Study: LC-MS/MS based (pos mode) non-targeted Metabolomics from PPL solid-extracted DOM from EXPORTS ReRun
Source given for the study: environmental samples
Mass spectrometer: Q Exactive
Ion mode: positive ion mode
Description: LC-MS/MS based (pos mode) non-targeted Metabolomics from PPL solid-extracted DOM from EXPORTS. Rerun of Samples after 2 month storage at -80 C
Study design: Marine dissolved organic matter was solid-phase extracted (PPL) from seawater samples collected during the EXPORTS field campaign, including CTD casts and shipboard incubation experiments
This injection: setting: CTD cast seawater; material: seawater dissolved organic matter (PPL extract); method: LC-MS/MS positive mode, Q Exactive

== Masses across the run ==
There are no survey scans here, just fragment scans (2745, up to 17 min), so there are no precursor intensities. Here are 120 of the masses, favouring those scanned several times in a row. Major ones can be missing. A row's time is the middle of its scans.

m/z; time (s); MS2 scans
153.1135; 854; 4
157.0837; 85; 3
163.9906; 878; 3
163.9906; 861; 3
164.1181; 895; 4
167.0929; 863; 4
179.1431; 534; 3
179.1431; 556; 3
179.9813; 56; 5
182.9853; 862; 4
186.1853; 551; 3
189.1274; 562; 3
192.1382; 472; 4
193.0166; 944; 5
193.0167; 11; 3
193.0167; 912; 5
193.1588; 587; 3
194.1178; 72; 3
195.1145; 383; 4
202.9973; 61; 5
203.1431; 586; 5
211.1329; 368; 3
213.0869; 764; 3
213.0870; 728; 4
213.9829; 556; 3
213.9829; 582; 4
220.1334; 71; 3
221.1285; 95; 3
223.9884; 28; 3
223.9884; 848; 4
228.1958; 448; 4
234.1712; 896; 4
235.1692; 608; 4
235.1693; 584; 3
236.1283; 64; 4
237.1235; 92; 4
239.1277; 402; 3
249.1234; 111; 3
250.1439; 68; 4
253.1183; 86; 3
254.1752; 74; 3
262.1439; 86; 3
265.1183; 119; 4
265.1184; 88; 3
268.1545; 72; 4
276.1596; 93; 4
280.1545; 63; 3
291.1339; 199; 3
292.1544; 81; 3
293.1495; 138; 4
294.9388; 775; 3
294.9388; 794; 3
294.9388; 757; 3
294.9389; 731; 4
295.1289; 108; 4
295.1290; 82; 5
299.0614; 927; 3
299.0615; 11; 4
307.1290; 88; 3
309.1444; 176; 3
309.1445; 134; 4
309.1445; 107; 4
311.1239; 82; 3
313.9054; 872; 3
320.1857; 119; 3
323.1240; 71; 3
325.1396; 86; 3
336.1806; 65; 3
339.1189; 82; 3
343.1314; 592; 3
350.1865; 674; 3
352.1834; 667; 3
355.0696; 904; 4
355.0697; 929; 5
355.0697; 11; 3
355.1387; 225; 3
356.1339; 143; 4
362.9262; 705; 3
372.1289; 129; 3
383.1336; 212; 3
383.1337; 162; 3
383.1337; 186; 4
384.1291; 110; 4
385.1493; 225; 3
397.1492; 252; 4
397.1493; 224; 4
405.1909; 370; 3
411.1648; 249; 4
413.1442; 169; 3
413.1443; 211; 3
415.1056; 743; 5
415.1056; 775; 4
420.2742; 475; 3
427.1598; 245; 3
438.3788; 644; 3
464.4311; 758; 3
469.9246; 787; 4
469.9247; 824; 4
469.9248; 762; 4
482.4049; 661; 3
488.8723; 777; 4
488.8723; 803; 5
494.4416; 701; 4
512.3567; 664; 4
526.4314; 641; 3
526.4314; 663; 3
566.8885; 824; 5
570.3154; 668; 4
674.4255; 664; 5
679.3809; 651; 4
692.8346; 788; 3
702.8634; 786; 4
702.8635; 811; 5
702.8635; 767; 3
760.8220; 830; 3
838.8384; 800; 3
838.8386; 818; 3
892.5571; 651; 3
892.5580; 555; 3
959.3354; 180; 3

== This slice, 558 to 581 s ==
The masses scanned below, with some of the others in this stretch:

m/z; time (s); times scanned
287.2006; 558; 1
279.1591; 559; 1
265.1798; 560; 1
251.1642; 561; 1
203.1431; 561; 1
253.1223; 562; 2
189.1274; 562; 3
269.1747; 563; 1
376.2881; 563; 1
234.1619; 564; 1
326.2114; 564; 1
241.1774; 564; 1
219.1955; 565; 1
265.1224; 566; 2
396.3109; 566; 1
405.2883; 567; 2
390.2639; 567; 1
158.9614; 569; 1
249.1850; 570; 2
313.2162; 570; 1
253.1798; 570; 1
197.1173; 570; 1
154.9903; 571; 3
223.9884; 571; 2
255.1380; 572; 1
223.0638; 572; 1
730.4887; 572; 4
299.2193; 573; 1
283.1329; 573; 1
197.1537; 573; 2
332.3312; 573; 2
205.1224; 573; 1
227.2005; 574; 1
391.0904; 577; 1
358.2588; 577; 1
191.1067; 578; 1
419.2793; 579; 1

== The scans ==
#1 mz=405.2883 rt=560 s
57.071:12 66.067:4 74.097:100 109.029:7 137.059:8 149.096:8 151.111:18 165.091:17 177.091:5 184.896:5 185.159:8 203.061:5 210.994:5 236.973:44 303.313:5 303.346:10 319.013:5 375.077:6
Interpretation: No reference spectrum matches. No formula scored well. Low-mass fragments fit 165.091 C10H13O2+, 149.096 C10H13O+, 109.029 C6H5O2+, 74.097 C4H12N+.

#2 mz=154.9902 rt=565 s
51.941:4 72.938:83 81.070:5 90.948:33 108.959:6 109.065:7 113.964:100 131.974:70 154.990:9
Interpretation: Reads as inorganic or metal-containing ion.

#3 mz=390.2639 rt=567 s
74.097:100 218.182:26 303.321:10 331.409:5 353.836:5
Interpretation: Ion formula probably C23H36NO4+.
Annotated peaks:
74.097 C4H12N+

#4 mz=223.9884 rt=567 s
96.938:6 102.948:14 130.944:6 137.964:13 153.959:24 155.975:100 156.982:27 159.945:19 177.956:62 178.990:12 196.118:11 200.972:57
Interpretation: Reads as inorganic or metal-containing ion.

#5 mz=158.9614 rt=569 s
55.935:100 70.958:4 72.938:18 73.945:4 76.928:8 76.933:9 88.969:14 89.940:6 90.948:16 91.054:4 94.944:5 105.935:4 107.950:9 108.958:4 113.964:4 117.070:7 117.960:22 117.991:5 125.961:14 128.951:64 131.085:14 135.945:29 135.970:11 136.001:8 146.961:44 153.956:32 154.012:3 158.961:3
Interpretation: Reads as salt cluster ion.

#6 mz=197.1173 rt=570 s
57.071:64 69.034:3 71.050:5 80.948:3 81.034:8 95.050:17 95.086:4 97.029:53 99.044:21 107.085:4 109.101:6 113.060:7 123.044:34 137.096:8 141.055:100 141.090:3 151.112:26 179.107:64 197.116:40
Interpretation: Ion C11H17O3+, likely [M+H]+ of C11H16O3; structure open.
Annotated peaks:
57.071 C4H9+
71.050 C4H7O+
81.034 C5H5O+
95.050 C6H7O+
95.086 C7H11+
97.029 C5H5O2+
99.044 C5H7O2+ (C6H10O lost)
109.101 C8H13+ (C3H4O3 lost)
113.060 C6H9O2+ (C5H8O lost)
123.044 C7H7O2+ (C4H10O lost)
137.096 C9H13O+ (C2H4O2 lost)
141.055 C7H9O3+ (C4H8 lost)
151.112 C10H15O+ (CH2O2 lost)
179.107 C11H15O2+ (H2O lost)
197.116 C11H17O3+ (precursor)

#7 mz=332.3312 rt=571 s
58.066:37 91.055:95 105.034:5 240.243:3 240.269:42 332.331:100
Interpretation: Likely Benzyl-dimethyl-tetradecylammonium, CCCCCCCCCCCCCC[N+](C)(C)Cc1ccccc1 or a close isomer (C23H42N, [M]+). Class: Benzene and substituted derivatives.
Annotated peaks:
58.066 C3H8N+
91.055 C7H7+
240.269 C16H34N+ (C7H8 lost)
332.331 C23H42N+ (precursor)

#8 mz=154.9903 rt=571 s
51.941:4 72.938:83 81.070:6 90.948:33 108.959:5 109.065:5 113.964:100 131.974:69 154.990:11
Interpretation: Reads as inorganic or metal-containing ion.

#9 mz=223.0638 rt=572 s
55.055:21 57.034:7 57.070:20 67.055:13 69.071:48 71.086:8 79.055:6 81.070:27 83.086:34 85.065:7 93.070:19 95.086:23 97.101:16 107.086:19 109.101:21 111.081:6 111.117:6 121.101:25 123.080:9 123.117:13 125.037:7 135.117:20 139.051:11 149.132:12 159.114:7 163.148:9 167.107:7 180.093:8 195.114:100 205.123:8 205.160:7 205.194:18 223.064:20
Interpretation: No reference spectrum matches. No formula scored well. Low-mass fragments fit 111.081 C7H11O+, 107.086 C8H11+, 97.101 C7H13+, 95.086 C7H11+, 93.070 C7H9+, 85.065 C5H9O+, 83.086 C6H11+, 81.070 C6H9+, 79.055 C6H7+, 69.071 C5H9+, 67.055 C5H7+, 57.070 C4H9+, 55.055 C4H7+.

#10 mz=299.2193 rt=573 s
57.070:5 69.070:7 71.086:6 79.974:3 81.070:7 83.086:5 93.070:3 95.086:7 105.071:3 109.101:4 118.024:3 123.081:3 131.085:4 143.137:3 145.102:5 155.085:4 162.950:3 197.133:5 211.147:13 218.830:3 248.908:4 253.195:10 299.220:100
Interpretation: Composition C15H32NaO4+; not identified further. Another ion of the same compound would help confirm this.

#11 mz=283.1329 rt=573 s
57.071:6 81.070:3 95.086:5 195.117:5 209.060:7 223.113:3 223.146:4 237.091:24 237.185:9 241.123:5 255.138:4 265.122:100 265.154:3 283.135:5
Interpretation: Ion C18H19O3+, likely [M+H]+ of C18H18O3; structure open.
Annotated peaks:
57.071 C4H9+
95.086 C7H11+
195.117 C15H15+ (C3H4O3 lost)
209.060 C14H9O2+ (C4H10O lost)
237.091 C16H13O2+ (C2H6O lost)
241.123 C16H17O2+ (C2H2O lost)
255.138 C17H19O2+ (CO lost)
265.122 C18H17O2+ (H2O lost)
283.135 C18H19O3+ (precursor)

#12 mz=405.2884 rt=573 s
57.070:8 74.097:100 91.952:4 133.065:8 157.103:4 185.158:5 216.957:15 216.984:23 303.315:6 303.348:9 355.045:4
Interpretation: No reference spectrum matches. No formula scored well. Low-mass fragments fit 133.065 C9H9O+, 74.097 C4H12N+, 57.070 C4H9+.

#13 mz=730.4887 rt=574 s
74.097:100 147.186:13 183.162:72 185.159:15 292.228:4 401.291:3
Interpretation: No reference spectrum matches. Ranked ion formulas (unconfirmed): C42H68NO9+ 0.69. The first would be C42H67NO9 as [M+H]+. Low-mass fragments fit 74.097 C4H12N+.

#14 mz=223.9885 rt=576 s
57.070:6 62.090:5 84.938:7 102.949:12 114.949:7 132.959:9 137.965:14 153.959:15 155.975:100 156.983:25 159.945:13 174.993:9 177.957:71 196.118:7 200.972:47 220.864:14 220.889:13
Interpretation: Reads as inorganic or metal-containing ion.

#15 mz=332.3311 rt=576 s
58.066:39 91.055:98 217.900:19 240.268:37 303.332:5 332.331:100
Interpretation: Likely Benzyl-dimethyl-tetradecylammonium, CCCCCCCCCCCCCC[N+](C)(C)Cc1ccccc1 or a close isomer (C23H42N, [M]+).
Annotated peaks:
58.066 C3H8N+
91.055 C7H7+
240.268 C16H34N+ (C7H8 lost)
332.331 C23H42N+ (precursor)

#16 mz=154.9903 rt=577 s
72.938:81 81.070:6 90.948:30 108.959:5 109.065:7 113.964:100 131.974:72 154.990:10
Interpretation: Reads as inorganic or metal-containing ion.

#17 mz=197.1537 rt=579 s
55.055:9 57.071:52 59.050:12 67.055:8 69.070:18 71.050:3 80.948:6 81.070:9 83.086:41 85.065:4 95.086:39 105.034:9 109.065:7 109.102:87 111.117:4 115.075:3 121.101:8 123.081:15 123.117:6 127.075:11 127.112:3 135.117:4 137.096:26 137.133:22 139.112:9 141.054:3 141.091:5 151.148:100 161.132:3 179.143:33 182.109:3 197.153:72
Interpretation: Ion C12H21O2+, likely [M+H]+ of C12H20O2; structure open.
Annotated peaks:
55.055 C4H7+
57.071 C4H9+
59.050 C3H7O+
67.055 C5H7+
69.070 C5H9+
81.070 C6H9+
83.086 C6H11+
95.086 C7H11+
109.065 C7H9O+ (C5H12O lost)
109.102 C8H13+ (C4H8O2 lost)
111.117 C8H15+ (C4H6O2 lost)
121.101 C9H13+ (C3H8O2 lost)
123.081 C8H11O+ (C4H10O lost)
123.117 C9H15+ (C3H6O2 lost)
127.075 C7H11O2+ (C5H10 lost)
135.117 C10H15+ (C2H6O2 lost)
137.096 C9H13O+ (C3H8O lost)
137.133 C10H17+ (C2H4O2 lost)
139.112 C9H15O+ (C3H6O lost)
141.091 C8H13O2+ (C4H8 lost)
151.148 C11H19+ (CH2O2 lost)
179.143 C12H19O+ (H2O lost)
197.153 C12H21O2+ (precursor)

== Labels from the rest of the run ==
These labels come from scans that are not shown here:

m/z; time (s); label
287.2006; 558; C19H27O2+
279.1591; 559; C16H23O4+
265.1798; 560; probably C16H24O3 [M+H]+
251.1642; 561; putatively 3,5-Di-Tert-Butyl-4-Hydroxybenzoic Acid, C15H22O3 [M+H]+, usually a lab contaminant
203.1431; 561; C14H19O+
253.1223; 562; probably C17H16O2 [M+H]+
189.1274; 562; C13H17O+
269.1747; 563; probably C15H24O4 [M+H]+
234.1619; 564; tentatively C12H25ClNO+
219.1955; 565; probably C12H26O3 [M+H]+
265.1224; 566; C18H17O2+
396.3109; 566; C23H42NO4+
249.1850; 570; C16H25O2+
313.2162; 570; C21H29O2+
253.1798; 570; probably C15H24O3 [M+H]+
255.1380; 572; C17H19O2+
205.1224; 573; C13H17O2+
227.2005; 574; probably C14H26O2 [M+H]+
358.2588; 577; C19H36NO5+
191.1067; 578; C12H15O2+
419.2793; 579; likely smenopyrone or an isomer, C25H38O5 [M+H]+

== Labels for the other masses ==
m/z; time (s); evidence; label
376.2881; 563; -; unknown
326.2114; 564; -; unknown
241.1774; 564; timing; probably [M+Na]+ of the molecule that gives 219.1955 (C12H26O3)
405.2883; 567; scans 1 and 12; unknown
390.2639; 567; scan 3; tentatively C23H36NO4+
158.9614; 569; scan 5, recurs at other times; probably a salt cluster ion (perhaps background, or a peak's tail)
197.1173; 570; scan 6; probably C11H16O3 [M+H]+
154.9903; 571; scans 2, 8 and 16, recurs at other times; probably an inorganic or metal-containing ion (perhaps background, or a peak's tail)
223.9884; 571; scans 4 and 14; probably an inorganic or metal-containing ion
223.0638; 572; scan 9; unknown
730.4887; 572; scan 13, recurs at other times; unknown (perhaps background, or a peak's tail)
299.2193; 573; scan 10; probably C15H32NaO4+
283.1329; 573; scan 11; probably C18H18O3 [M+H]+
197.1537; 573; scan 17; probably C12H20O2 [M+H]+
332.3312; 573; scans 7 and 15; likely Benzyl-dimethyl-tetradecylammonium or an isomer, C23H42N [M]+, usually a lab contaminant
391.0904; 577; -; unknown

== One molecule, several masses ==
- At 565 s, 2 masses probably come from one molecule, C12H26O3: 219.1955 [M+H]+ and 241.1774 [M+Na]+.